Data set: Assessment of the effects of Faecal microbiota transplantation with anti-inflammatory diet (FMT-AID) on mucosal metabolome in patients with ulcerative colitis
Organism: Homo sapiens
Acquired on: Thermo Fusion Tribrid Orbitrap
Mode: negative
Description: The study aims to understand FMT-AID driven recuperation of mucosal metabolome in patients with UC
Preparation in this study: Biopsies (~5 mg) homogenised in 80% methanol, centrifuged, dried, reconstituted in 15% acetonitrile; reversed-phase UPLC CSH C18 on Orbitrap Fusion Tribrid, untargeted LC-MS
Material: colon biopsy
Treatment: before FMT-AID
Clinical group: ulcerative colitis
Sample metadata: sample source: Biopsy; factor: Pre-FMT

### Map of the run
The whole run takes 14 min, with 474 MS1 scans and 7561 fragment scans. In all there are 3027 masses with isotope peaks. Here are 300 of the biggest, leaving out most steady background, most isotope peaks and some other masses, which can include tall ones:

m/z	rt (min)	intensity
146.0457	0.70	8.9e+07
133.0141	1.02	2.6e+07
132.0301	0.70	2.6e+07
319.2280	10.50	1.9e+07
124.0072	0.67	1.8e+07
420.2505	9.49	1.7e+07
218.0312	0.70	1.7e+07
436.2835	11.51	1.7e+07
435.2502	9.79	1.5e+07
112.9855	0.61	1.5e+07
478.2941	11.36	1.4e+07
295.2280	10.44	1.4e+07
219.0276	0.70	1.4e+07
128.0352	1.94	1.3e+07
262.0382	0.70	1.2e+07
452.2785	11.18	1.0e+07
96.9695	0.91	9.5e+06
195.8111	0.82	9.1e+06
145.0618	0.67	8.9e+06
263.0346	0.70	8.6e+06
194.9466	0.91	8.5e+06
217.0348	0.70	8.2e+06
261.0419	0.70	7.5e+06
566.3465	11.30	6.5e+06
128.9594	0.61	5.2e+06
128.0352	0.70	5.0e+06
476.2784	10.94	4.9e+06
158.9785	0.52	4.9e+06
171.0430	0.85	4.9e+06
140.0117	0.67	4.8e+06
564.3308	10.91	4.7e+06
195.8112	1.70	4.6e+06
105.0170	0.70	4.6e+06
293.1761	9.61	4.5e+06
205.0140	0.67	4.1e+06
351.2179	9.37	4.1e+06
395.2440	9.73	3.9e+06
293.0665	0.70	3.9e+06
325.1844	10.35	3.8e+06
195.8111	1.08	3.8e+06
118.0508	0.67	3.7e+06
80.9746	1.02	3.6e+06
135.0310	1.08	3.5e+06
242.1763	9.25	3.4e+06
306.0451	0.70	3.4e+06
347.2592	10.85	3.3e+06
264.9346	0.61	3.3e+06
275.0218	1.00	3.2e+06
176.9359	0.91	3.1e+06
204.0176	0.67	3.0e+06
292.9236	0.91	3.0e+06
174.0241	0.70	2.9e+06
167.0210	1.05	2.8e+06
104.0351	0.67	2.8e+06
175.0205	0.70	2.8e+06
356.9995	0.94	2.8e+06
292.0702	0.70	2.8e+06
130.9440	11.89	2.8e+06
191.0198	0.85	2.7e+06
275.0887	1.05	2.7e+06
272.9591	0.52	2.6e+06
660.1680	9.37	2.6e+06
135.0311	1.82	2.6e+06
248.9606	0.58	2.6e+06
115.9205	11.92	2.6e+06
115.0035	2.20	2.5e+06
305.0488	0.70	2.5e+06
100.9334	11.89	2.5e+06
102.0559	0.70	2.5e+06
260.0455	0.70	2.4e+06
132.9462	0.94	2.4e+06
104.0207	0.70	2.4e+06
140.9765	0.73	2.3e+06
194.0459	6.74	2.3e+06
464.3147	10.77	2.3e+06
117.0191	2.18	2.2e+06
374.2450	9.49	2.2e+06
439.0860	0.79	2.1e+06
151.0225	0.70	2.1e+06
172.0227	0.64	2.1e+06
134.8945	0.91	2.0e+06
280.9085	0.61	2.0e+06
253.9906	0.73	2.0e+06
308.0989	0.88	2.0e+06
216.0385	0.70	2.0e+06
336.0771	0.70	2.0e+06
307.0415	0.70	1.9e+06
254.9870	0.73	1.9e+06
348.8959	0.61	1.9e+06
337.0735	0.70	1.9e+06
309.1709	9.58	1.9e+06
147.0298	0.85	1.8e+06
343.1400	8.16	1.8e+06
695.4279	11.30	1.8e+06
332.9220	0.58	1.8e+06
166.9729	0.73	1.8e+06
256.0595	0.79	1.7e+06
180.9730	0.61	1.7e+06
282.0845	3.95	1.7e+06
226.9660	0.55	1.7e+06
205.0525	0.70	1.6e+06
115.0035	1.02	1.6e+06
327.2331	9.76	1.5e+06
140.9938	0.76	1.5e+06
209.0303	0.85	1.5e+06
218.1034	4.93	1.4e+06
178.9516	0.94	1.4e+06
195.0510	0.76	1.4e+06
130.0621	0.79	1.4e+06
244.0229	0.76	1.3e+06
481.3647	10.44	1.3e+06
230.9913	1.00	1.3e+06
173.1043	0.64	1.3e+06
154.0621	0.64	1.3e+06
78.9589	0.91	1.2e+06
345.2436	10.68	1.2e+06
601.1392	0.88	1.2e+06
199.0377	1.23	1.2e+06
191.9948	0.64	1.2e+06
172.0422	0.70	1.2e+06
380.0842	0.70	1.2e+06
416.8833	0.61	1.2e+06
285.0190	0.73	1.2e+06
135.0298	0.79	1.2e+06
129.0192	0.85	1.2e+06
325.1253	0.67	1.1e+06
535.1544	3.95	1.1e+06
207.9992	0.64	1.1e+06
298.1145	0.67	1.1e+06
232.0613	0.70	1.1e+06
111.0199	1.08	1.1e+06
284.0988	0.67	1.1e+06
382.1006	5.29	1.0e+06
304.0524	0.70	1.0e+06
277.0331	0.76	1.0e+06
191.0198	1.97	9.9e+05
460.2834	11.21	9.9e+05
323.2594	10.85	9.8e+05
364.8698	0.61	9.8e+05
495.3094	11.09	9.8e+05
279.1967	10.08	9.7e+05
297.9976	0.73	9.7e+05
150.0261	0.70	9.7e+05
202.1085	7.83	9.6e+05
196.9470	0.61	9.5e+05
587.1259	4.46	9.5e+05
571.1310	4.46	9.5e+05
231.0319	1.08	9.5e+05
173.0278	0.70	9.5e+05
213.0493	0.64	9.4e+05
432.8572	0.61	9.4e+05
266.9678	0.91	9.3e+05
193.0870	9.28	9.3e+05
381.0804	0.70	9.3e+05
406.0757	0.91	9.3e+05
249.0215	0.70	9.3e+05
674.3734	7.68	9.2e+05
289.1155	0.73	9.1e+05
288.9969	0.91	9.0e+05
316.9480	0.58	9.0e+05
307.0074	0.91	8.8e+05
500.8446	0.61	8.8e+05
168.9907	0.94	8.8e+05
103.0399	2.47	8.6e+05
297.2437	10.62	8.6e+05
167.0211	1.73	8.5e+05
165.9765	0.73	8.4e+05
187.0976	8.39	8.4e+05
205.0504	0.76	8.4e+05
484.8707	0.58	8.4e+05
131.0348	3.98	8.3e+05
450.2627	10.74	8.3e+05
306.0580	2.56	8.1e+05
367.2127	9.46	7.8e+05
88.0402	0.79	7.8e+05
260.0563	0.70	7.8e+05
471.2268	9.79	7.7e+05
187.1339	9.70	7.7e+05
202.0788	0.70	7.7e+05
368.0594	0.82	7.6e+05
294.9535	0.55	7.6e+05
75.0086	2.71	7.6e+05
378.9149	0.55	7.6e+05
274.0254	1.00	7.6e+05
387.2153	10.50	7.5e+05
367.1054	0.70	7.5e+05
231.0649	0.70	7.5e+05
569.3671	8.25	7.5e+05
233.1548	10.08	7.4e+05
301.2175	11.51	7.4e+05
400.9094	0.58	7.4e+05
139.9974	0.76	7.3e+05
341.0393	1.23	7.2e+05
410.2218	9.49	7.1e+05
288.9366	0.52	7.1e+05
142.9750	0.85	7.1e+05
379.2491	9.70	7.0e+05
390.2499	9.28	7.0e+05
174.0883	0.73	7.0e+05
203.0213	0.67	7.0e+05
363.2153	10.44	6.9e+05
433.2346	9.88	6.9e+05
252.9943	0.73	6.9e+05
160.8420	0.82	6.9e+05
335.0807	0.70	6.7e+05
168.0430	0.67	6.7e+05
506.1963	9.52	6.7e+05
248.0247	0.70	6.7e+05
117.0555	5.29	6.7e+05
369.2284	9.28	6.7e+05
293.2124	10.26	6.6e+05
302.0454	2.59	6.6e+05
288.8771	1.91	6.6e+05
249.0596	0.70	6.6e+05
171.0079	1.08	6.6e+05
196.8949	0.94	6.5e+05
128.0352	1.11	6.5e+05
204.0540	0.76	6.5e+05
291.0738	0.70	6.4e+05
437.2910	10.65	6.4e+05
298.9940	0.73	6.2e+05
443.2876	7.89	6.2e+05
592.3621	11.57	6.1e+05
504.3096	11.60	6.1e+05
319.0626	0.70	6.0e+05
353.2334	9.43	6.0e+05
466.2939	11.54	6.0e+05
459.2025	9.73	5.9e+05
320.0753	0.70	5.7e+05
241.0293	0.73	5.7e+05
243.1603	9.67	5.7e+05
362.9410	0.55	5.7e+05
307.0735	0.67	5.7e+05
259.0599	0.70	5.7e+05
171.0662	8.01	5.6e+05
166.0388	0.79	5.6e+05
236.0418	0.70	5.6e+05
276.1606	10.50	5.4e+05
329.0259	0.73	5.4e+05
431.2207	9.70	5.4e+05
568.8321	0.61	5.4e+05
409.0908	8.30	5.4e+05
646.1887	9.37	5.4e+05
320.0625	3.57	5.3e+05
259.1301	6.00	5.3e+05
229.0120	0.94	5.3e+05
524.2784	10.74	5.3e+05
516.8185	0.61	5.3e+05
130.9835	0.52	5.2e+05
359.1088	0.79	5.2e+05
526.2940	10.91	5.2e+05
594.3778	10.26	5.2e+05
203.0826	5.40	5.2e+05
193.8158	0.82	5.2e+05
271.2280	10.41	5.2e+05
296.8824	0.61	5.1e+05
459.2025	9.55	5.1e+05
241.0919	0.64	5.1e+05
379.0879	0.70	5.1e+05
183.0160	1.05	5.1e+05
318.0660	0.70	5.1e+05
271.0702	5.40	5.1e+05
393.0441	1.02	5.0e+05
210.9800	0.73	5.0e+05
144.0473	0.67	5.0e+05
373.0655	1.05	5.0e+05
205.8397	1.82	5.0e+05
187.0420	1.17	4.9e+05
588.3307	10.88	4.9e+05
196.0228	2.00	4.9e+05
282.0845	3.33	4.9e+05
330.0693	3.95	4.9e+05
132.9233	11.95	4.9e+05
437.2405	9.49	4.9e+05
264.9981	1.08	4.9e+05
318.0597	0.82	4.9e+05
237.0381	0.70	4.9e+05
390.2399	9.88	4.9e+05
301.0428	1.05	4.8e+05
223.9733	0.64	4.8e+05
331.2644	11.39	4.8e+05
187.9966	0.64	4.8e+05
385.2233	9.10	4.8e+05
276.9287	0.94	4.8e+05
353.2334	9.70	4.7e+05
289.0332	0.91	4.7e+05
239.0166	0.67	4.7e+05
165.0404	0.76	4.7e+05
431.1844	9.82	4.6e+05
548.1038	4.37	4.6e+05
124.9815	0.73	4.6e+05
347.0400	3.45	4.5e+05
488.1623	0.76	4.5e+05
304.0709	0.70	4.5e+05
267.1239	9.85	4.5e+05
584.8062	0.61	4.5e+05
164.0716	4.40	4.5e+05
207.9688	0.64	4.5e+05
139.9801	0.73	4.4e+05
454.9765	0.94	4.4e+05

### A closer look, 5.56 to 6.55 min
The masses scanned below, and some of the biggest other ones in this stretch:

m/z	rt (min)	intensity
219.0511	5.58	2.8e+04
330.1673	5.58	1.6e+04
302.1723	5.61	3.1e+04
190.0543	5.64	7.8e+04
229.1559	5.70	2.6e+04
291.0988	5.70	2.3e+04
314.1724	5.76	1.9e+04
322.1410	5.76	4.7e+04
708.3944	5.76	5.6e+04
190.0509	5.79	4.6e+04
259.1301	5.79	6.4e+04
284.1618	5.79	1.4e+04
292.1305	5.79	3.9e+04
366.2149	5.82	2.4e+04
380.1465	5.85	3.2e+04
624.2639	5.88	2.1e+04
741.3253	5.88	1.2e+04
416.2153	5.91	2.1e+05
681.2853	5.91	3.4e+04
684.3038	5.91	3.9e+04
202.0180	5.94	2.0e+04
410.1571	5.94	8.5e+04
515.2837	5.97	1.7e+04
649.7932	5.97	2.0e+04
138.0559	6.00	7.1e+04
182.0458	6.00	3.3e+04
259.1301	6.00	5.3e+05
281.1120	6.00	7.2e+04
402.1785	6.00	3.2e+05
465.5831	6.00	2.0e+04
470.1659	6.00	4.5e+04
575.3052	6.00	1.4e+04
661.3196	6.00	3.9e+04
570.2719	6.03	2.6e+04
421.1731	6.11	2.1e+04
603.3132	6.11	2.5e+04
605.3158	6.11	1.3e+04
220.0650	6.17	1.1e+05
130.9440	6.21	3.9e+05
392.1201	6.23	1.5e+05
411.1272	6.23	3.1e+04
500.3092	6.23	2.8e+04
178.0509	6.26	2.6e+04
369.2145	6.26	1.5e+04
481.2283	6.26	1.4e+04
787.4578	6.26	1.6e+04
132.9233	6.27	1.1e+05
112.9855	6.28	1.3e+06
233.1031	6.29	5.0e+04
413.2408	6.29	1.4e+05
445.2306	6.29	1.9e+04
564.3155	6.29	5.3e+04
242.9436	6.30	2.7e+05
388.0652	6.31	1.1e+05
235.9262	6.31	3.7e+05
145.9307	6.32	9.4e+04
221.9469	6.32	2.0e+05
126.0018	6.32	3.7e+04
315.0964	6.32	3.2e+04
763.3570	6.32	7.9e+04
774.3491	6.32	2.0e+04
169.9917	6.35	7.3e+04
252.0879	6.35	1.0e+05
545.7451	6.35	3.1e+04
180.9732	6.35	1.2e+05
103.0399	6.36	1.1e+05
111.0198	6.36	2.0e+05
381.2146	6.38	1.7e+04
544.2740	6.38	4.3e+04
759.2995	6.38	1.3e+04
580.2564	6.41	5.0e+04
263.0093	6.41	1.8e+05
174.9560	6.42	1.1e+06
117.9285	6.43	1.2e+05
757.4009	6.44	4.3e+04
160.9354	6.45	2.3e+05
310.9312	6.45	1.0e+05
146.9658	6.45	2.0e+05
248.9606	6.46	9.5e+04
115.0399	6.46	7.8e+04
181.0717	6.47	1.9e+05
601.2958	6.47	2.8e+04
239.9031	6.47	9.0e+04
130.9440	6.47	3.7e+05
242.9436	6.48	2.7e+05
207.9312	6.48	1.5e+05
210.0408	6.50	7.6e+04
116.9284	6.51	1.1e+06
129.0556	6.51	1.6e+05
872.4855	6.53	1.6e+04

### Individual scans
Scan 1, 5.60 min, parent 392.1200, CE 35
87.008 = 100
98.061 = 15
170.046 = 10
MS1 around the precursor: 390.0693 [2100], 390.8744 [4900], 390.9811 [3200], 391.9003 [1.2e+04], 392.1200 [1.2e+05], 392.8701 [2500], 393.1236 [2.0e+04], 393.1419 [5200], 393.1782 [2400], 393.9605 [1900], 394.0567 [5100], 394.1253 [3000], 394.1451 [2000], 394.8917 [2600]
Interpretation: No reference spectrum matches. Candidate ion formulas, none certain: C16H21ClF2N3O4- 0.41.

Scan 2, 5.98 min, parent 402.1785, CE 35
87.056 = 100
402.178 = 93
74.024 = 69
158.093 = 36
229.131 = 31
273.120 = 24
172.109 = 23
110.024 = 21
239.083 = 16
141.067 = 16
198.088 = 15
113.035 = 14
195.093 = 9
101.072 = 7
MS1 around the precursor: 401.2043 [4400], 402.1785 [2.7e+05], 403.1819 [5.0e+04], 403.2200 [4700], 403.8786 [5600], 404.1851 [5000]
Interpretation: Likely formula C19H25N5O5 ([M-H]-, ion C19H24N5O5-). Likely class: Polypeptides.
Peaks:
- 74.024 C2H4NO2-
- 87.056 C3H7N2O-
- 101.072 C4H9N2O-
- 110.024 C5H4NO2-
- 113.035 C4H5N2O2-
- 141.067 C6H9N2O2-
- 158.093 C6H12N3O2-
- 172.109 C7H14N3O2-
- 195.093 C13H11N2-
- 198.088 C8H12N3O3-
- 229.131 C9H17N4O3-
- 239.083 C14H11N2O2-
- 273.120 C10H17N4O5-
- 402.178 precursor
Ranked candidates for C19H25N5O5 [M-H]-:
- CC(N)C(=O)NC(C)C(=O)NC(Cc1c[nH]c2ccccc12)C(=O)NCC(=O)O (in silico) 0.22
- something else 0.78

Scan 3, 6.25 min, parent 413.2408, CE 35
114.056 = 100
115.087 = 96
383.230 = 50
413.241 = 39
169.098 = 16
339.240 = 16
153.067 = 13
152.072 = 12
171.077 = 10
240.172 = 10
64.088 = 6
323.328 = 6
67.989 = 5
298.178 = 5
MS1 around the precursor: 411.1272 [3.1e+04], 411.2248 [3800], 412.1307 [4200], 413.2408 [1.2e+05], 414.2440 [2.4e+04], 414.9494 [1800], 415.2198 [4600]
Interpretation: Likely formula C19H34N4O6 ([M-H]-, ion C19H33N4O6-). Likely class: Polypeptides.
Peaks:
- 114.056 C5H8NO2-
- 115.087 C5H11N2O-
- 152.072 C8H10NO2-
- 153.067 C7H9N2O2-
- 169.098 C8H13N2O2-
- 171.077 C7H11N2O3-
- 240.172 C12H22N3O2-
- 339.240 C17H31N4O3- (loss of C2H2O3)
- 413.241 precursor

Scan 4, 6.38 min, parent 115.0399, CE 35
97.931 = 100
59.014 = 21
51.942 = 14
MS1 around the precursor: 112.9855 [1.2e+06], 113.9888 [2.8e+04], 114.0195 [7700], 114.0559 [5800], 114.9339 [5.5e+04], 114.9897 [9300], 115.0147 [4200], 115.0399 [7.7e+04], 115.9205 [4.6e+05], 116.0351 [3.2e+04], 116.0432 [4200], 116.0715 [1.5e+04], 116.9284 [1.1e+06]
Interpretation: Composition C5H7O3-; not identified further. This scan alone may not settle the call. Some main peaks are unassigned, so the spectrum may be mixed.

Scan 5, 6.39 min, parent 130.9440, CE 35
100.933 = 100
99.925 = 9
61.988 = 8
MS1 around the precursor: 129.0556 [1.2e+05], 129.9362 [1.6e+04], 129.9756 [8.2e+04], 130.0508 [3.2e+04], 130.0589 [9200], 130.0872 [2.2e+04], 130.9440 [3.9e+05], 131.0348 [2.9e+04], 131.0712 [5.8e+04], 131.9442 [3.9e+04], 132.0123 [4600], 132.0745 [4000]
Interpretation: Likely inorganic or metal-containing ion.

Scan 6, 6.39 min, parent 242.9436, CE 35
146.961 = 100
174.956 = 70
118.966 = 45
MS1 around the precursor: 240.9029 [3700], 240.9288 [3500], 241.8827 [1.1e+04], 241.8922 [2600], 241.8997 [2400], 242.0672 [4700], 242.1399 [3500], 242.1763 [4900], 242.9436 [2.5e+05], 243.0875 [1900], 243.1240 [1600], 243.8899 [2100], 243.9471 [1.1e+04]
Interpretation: Likely inorganic or metal-containing ion.

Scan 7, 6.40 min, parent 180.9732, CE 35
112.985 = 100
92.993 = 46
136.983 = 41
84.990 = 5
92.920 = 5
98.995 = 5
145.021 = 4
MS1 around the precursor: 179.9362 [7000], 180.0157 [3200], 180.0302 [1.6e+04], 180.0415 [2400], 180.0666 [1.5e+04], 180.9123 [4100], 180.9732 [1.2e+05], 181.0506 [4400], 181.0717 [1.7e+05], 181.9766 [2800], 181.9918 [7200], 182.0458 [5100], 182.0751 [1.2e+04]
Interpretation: [M-H+HCOONa]- of C2HF3O2, probably Trifluoroacetic acid, O=C(O)C(F)(F)F. Another ion of the same compound would help confirm this. The spectrum may be mixed.
Peaks:
- 84.990 CF3O- (loss of C2HNaO3)
- 112.985 C2F3O2- (loss of CHNaO2)
- 136.983 C2HF3NaO2- (loss of CO2)

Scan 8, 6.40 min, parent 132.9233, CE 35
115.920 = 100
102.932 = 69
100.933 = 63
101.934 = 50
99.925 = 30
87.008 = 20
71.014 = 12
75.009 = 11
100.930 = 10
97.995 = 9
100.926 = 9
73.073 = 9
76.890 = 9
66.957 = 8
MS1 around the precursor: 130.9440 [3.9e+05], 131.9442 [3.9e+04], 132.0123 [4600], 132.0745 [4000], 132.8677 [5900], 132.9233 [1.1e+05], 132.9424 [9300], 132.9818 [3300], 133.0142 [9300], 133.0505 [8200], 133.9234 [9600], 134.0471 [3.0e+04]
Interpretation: Likely inorganic or metal-containing ion.

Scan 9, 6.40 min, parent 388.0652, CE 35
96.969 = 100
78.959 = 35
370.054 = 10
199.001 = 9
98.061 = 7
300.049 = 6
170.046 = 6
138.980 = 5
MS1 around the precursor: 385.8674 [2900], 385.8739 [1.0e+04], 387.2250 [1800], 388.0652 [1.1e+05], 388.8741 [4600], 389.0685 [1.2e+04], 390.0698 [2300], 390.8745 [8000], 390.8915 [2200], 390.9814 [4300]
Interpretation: [M-H]- of C11H20NO12P; best candidate, uncertain: 5-N-Acetyl-9-O-phospho-neuraminic acid, CC(=O)NC1C(O)CC(O)(C(=O)O)OC1C(O)C(O)COP(=O)(O)O. Likely class: Organooxygen compounds.
Peaks:
- 78.959 O3P-
- 96.969 H2O4P-
- 98.061 C5H8NO-
- 138.980 C2H4O5P-
- 170.046 C7H8NO4-
- 199.001 C4H8O7P-
- 300.049 C8H15NO9P- (loss of C3H4O3)
- 370.054 C11H17NO11P- (loss of H2O)
Ranked candidates for C11H20NO12P [M-H]-:
- 5-N-Acetyl-9-O-phospho-neuraminic acid, CC(=O)NC1C(O)CC(O)(C(=O)O)OC1C(O)C(O)COP(=O)(O)O 0.69
- CC(=O)NC(C(O)CC(=O)C(=O)O)C(O)C(O)C(O)COP(=O)(O)O 0.14
- something else 0.17

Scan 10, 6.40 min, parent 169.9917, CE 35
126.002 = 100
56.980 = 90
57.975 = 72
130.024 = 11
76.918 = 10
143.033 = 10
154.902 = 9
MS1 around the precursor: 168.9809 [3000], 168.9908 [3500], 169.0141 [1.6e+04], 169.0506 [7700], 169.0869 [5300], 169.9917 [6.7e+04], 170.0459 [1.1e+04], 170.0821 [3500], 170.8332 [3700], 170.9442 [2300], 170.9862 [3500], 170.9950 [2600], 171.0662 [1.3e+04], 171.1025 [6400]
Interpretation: Likely formula C6H5NO3S ([M-H]-, ion C6H4NO3S-).
Peaks:
- 56.980 C2HS-
- 57.975 CNS-
- 126.002 C5H4NOS- (loss of CO2)
Ranked candidates for C6H5NO3S [M-H]-:
- 2-acetyl-1,3-thiazole-4-carboxylic acid, CC(=O)c1nc(C(=O)O)cs1 0.23
- 5-acetyl-1,3-thiazole-2-carboxylic acid, CC(=O)c1cnc(C(=O)O)s1 0.04
- 2-acetyl-1,3-thiazole-5-carboxylic acid, CC(=O)c1ncc(C(=O)O)s1 0.03
- something else 0.70

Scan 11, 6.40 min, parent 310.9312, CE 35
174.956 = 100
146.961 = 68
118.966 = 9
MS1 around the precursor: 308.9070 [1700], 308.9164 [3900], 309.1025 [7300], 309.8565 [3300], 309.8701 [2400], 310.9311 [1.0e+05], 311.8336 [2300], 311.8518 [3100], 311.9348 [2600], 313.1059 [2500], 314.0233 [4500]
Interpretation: Likely inorganic or metal-containing ion.

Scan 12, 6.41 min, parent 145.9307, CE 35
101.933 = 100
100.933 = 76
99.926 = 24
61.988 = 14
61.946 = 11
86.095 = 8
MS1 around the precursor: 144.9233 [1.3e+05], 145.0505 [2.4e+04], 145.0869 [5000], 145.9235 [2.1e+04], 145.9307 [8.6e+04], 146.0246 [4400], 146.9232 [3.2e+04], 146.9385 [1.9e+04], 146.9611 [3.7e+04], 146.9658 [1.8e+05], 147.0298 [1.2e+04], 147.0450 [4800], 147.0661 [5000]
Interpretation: Likely inorganic or metal-containing ion.

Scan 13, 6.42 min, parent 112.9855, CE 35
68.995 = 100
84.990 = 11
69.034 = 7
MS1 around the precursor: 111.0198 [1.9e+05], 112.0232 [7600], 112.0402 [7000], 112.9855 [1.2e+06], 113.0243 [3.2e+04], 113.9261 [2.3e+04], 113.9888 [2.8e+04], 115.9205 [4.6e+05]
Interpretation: [M-H]- of C2HF3O2, probably Trifluoroacetic acid, O=C(O)C(F)(F)F. Likely class: Carboxylic acids and derivatives.
Peaks:
- 68.995 CF3- (loss of CO2)
- 84.990 CF3O- (loss of CO)
Ranked candidates for C2HF3O2 [M-H]-:
- Trifluoroacetic acid, O=C(O)C(F)(F)F 0.81
- something else 0.19

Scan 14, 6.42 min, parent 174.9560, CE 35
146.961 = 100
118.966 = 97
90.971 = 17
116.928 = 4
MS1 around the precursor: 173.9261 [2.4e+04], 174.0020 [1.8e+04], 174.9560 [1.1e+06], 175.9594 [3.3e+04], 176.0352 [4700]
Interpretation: Likely calcium adduct ion: CaC3H3O6-.

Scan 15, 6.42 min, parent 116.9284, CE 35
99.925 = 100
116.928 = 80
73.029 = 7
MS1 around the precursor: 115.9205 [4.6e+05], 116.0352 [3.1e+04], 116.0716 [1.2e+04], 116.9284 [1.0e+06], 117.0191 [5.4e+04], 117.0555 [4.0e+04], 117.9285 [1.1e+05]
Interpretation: Likely inorganic or metal-containing ion.

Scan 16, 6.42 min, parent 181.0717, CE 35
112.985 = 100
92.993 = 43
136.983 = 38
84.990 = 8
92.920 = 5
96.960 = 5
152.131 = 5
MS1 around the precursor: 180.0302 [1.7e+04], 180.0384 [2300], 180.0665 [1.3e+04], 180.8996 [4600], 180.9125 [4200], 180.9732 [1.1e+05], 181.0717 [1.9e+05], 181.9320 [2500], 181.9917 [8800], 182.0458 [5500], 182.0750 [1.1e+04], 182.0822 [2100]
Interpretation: Best ion formula, uncertain: C6H13O6-. Some main peaks are unassigned, so the spectrum may be mixed.

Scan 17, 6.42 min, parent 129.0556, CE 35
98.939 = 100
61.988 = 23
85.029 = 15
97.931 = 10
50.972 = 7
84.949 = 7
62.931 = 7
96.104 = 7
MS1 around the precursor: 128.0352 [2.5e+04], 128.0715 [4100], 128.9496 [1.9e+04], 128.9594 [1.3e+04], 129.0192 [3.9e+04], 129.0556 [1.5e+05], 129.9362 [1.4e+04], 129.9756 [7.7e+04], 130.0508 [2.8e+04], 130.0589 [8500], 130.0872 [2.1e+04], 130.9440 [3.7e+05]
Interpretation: Best ion formula, uncertain: C6H9O3-. This scan alone may not settle the call. Some main peaks are unassigned, so the spectrum may be mixed.

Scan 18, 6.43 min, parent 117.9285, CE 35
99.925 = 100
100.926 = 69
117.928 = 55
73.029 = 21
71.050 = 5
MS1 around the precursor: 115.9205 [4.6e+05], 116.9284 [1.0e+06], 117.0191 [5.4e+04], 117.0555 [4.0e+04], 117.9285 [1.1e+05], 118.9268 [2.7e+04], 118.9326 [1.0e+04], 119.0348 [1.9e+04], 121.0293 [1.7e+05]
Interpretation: Likely inorganic or metal-containing ion.

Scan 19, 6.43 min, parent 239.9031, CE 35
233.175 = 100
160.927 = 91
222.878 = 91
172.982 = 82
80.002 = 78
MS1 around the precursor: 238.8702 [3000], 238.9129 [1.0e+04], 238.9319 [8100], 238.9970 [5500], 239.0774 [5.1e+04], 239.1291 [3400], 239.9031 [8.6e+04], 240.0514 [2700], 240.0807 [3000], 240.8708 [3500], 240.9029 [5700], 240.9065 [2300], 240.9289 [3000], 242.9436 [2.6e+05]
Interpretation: Likely inorganic or metal-containing ion. This scan alone may not settle the call.

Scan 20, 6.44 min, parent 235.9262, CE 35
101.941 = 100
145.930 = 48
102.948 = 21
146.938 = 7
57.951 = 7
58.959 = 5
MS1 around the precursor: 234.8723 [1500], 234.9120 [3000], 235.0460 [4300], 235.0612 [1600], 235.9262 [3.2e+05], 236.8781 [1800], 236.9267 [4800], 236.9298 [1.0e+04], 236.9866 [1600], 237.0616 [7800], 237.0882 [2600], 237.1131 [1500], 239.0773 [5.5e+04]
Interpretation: Likely inorganic or metal-containing ion.

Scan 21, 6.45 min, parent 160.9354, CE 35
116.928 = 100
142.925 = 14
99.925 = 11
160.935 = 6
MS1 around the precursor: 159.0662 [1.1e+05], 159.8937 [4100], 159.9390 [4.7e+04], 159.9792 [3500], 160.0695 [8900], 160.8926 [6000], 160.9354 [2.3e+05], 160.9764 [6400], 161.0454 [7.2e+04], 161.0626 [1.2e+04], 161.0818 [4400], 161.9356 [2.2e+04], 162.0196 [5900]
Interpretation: Likely inorganic or metal-containing ion.

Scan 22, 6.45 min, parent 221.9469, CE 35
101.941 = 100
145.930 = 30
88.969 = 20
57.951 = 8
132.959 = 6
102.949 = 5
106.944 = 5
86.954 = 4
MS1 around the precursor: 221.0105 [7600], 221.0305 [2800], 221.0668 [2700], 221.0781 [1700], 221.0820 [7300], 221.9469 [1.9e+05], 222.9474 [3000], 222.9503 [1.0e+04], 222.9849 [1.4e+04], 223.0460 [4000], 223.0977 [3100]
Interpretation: Likely inorganic or metal-containing ion.

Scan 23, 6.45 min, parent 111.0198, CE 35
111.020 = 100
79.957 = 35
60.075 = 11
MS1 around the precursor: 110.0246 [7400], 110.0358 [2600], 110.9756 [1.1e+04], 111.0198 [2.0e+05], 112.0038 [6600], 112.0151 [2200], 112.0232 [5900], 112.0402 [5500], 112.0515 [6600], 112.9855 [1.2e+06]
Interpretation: Best ion formula, uncertain: C4H3N2O2-. This scan alone may not settle the call.

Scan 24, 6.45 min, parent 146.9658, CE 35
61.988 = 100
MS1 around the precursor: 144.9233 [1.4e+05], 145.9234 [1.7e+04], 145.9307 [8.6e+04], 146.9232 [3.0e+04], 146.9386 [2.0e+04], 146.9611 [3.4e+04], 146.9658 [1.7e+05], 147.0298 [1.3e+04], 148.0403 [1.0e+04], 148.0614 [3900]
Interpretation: Likely inorganic or metal-containing ion. This scan alone may not settle the call.

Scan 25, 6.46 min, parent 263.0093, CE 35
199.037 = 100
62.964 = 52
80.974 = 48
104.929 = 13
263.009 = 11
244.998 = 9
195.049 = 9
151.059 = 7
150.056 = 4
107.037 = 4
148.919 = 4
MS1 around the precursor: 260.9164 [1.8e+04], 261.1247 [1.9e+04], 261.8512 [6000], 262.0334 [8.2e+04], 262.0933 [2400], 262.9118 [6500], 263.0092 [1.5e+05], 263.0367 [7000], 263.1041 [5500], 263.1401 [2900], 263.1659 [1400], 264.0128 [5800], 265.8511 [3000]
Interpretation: Best ion formula, uncertain: C5H13O8P2-.

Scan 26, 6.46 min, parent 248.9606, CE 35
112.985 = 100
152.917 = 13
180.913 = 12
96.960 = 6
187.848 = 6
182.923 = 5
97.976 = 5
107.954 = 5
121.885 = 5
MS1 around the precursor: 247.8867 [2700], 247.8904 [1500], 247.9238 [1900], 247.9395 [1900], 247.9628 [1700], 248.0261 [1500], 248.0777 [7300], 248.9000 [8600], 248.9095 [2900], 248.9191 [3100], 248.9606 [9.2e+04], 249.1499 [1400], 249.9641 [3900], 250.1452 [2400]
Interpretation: Likely inorganic or metal-containing ion. This scan alone may not settle the call.

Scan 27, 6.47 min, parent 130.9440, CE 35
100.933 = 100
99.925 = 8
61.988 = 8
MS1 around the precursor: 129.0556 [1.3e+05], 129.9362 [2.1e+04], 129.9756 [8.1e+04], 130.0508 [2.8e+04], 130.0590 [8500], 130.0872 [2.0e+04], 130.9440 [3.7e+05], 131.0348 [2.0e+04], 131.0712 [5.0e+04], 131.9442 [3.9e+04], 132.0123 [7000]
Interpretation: Likely inorganic or metal-containing ion.

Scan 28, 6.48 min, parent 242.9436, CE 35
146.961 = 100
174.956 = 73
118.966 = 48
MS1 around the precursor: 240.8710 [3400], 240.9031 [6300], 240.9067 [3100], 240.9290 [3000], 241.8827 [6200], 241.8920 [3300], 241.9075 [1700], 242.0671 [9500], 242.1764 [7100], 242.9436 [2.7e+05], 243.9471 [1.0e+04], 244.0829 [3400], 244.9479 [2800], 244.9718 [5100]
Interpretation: Likely inorganic or metal-containing ion. This scan alone may not settle the call.

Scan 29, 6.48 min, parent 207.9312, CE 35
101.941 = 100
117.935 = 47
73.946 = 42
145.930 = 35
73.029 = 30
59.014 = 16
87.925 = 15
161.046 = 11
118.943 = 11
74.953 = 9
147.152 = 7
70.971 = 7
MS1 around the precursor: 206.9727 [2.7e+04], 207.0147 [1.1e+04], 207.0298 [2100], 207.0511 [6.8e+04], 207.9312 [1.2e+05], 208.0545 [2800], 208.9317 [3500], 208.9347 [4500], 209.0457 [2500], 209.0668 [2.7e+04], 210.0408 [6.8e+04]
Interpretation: Likely inorganic or metal-containing ion.

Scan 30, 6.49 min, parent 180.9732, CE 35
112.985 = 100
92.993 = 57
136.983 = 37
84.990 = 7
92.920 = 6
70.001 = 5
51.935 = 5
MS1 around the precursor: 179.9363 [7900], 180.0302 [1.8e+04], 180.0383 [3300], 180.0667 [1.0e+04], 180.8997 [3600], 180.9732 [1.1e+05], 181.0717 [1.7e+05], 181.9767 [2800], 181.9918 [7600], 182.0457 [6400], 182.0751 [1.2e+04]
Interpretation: [M-H+HCOONa]- of C2HF3O2, probably Trifluoroacetic acid, O=C(O)C(F)(F)F. Another ion of the same compound would help confirm this. The spectrum may be mixed.
Peaks:
- 84.990 CF3O- (loss of C2HNaO3)
- 112.985 C2F3O2- (loss of CHNaO2)
- 136.983 C2HF3NaO2- (loss of CO2)

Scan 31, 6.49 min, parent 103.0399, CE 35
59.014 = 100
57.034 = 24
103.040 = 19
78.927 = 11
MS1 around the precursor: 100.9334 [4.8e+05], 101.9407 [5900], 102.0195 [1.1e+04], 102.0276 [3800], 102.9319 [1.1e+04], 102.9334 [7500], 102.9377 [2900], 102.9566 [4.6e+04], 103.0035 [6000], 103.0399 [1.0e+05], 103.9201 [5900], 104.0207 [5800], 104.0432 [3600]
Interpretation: Best ion formula, uncertain: C4H7O3-.
Peaks:
- 57.034 C3H5O- (loss of CH2O2)
- 59.014 C2H3O2- (loss of C2H4O)
- 103.040 precursor

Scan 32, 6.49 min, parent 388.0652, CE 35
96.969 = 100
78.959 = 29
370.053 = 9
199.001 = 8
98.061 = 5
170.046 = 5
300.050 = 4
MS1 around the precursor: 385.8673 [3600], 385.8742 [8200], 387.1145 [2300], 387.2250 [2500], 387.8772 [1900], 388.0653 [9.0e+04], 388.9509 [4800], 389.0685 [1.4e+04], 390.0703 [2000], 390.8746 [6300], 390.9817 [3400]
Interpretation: [M-H]- of C11H20NO12P; best candidate, uncertain: 5-N-Acetyl-9-O-phospho-neuraminic acid, CC(=O)NC1C(O)CC(O)(C(=O)O)OC1C(O)C(O)COP(=O)(O)O.
Peaks:
- 78.959 O3P-
- 96.969 H2O4P-
- 98.061 C5H8NO-
- 170.046 C7H8NO4-
- 199.001 C4H8O7P-
- 370.053 C11H17NO11P- (loss of H2O)
Ranked candidates for C11H20NO12P [M-H]-:
- 5-N-Acetyl-9-O-phospho-neuraminic acid, CC(=O)NC1C(O)CC(O)(C(=O)O)OC1C(O)C(O)COP(=O)(O)O 0.69
- CC(=O)NC(C(O)CC(=O)C(=O)O)C(O)C(O)C(O)COP(=O)(O)O 0.14
- something else 0.17

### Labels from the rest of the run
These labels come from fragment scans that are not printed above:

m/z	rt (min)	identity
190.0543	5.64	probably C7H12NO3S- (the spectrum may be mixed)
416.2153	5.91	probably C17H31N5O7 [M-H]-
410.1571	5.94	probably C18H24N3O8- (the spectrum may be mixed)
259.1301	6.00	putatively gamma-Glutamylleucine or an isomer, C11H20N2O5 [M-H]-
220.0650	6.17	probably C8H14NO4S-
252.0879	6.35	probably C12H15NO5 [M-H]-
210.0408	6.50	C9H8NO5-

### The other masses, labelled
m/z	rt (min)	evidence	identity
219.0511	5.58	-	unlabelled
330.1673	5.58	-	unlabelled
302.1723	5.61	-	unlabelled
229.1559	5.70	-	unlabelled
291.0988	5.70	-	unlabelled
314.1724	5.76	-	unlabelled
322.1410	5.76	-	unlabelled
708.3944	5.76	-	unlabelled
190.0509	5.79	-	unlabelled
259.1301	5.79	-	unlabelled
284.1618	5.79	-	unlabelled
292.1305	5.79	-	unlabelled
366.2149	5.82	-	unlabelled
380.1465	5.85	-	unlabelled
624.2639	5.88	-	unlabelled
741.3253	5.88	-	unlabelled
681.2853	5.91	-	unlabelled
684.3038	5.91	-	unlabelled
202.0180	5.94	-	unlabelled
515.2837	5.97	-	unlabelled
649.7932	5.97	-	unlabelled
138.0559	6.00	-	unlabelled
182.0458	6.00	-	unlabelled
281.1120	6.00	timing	probably [M+Na-2H]- of the molecule that gives 259.1301 (putatively gamma-Glutamylleucine or an isomer)
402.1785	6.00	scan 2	probably C19H25N5O5 [M-H]-
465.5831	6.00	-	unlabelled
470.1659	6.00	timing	probably [M-H+HCOONa]- of the molecule that gives 402.1785 (C19H25N5O5)
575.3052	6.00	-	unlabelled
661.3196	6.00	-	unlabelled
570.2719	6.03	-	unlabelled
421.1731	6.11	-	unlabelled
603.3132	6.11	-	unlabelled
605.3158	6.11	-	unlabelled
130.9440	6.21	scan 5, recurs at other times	probably an inorganic or metal-containing ion (perhaps background, or a peak's tail)
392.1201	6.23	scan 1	unlabelled
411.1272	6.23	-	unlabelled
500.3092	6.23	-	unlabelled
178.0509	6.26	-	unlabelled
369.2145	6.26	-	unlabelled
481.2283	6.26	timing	probably [M-H+HCOONa]- of the molecule that gives 413.2408 (C19H34N4O6)
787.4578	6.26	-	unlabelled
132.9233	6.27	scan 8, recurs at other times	probably an inorganic or metal-containing ion (perhaps background, or a peak's tail)
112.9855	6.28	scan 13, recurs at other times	likely Trifluoroacetic acid, C2HF3O2 [M-H]-, usually a lab contaminant (perhaps background, or a peak's tail)
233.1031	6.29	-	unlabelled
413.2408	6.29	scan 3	probably C19H34N4O6 [M-H]-
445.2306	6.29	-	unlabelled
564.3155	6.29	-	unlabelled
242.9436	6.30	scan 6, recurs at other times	probably an inorganic or metal-containing ion (perhaps background, or a peak's tail)
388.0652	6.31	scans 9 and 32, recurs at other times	tentatively 5-N-Acetyl-9-O-phospho-neuraminic acid, C11H20NO12P [M-H]- (perhaps background, or a peak's tail)
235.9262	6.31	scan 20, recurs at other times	probably an inorganic or metal-containing ion (perhaps background, or a peak's tail)
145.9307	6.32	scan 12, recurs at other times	probably an inorganic or metal-containing ion (perhaps background, or a peak's tail)
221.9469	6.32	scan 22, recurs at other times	probably an inorganic or metal-containing ion (perhaps background, or a peak's tail)
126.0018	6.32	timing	probably an in-source fragment of the molecule that gives 169.9917 (C6H5NO3S)
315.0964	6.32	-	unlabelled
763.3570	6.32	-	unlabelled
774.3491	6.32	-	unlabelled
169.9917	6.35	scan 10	probably C6H5NO3S [M-H]-
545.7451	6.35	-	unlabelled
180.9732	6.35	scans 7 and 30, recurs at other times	likely Trifluoroacetic acid, C2HF3O2 [M-H+HCOONa]- (the spectrum may be mixed), usually a lab contaminant (perhaps background, or a peak's tail)
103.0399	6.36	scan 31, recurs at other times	tentatively C4H7O3- (perhaps background, or a peak's tail)
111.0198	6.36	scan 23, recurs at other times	tentatively C4H3N2O2- (perhaps background, or a peak's tail)
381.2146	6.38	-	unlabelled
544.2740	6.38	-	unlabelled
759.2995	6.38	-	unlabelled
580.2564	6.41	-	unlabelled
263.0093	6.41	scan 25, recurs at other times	tentatively C5H13O8P2- (perhaps background, or a peak's tail)
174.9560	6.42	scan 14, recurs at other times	probably a calcium adduct ion (perhaps background, or a peak's tail)
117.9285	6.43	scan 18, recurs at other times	probably an inorganic or metal-containing ion (perhaps background, or a peak's tail)
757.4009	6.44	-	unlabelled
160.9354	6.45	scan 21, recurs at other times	probably an inorganic or metal-containing ion (perhaps background, or a peak's tail)
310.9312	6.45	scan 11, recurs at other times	probably an inorganic or metal-containing ion (perhaps background, or a peak's tail)
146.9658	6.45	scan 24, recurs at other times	probably an inorganic or metal-containing ion (perhaps background, or a peak's tail)
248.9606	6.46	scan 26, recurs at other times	probably an inorganic or metal-containing ion (perhaps background, or a peak's tail)
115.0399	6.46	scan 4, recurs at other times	probably C5H7O3- (the spectrum may be mixed) (perhaps background, or a peak's tail)
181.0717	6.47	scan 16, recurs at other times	tentatively C6H13O6- (the spectrum may be mixed) (perhaps background, or a peak's tail)
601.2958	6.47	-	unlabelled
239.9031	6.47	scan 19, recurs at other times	probably an inorganic or metal-containing ion (perhaps background, or a peak's tail)
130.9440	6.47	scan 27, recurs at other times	probably an inorganic or metal-containing ion (perhaps background, or a peak's tail)
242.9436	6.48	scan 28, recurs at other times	probably an inorganic or metal-containing ion (perhaps background, or a peak's tail)
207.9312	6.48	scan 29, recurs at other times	probably an inorganic or metal-containing ion (perhaps background, or a peak's tail)
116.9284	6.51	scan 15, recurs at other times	probably an inorganic or metal-containing ion (perhaps background, or a peak's tail)
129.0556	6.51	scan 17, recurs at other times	tentatively C6H9O3- (the spectrum may be mixed) (perhaps background, or a peak's tail)
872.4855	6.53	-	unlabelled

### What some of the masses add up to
- At 6.00 min, 2 masses probably come from one molecule, putatively gamma-Glutamylleucine or an isomer (C11H20N2O5): 259.1301 [M-H]- and 281.1120 [M+Na-2H]-.
- At 6.00 min, 2 masses probably come from one molecule, C19H25N5O5: 402.1785 [M-H]- and 470.1659 [M-H+HCOONa]-.
- At 6.29 min, 2 masses probably come from one molecule, C19H34N4O6: 413.2408 [M-H]- and 481.2283 [M-H+HCOONa]-.
- At 6.35 min, 2 masses probably come from one molecule, C6H5NO3S: 169.9917 [M-H]- and 126.0018 fragment.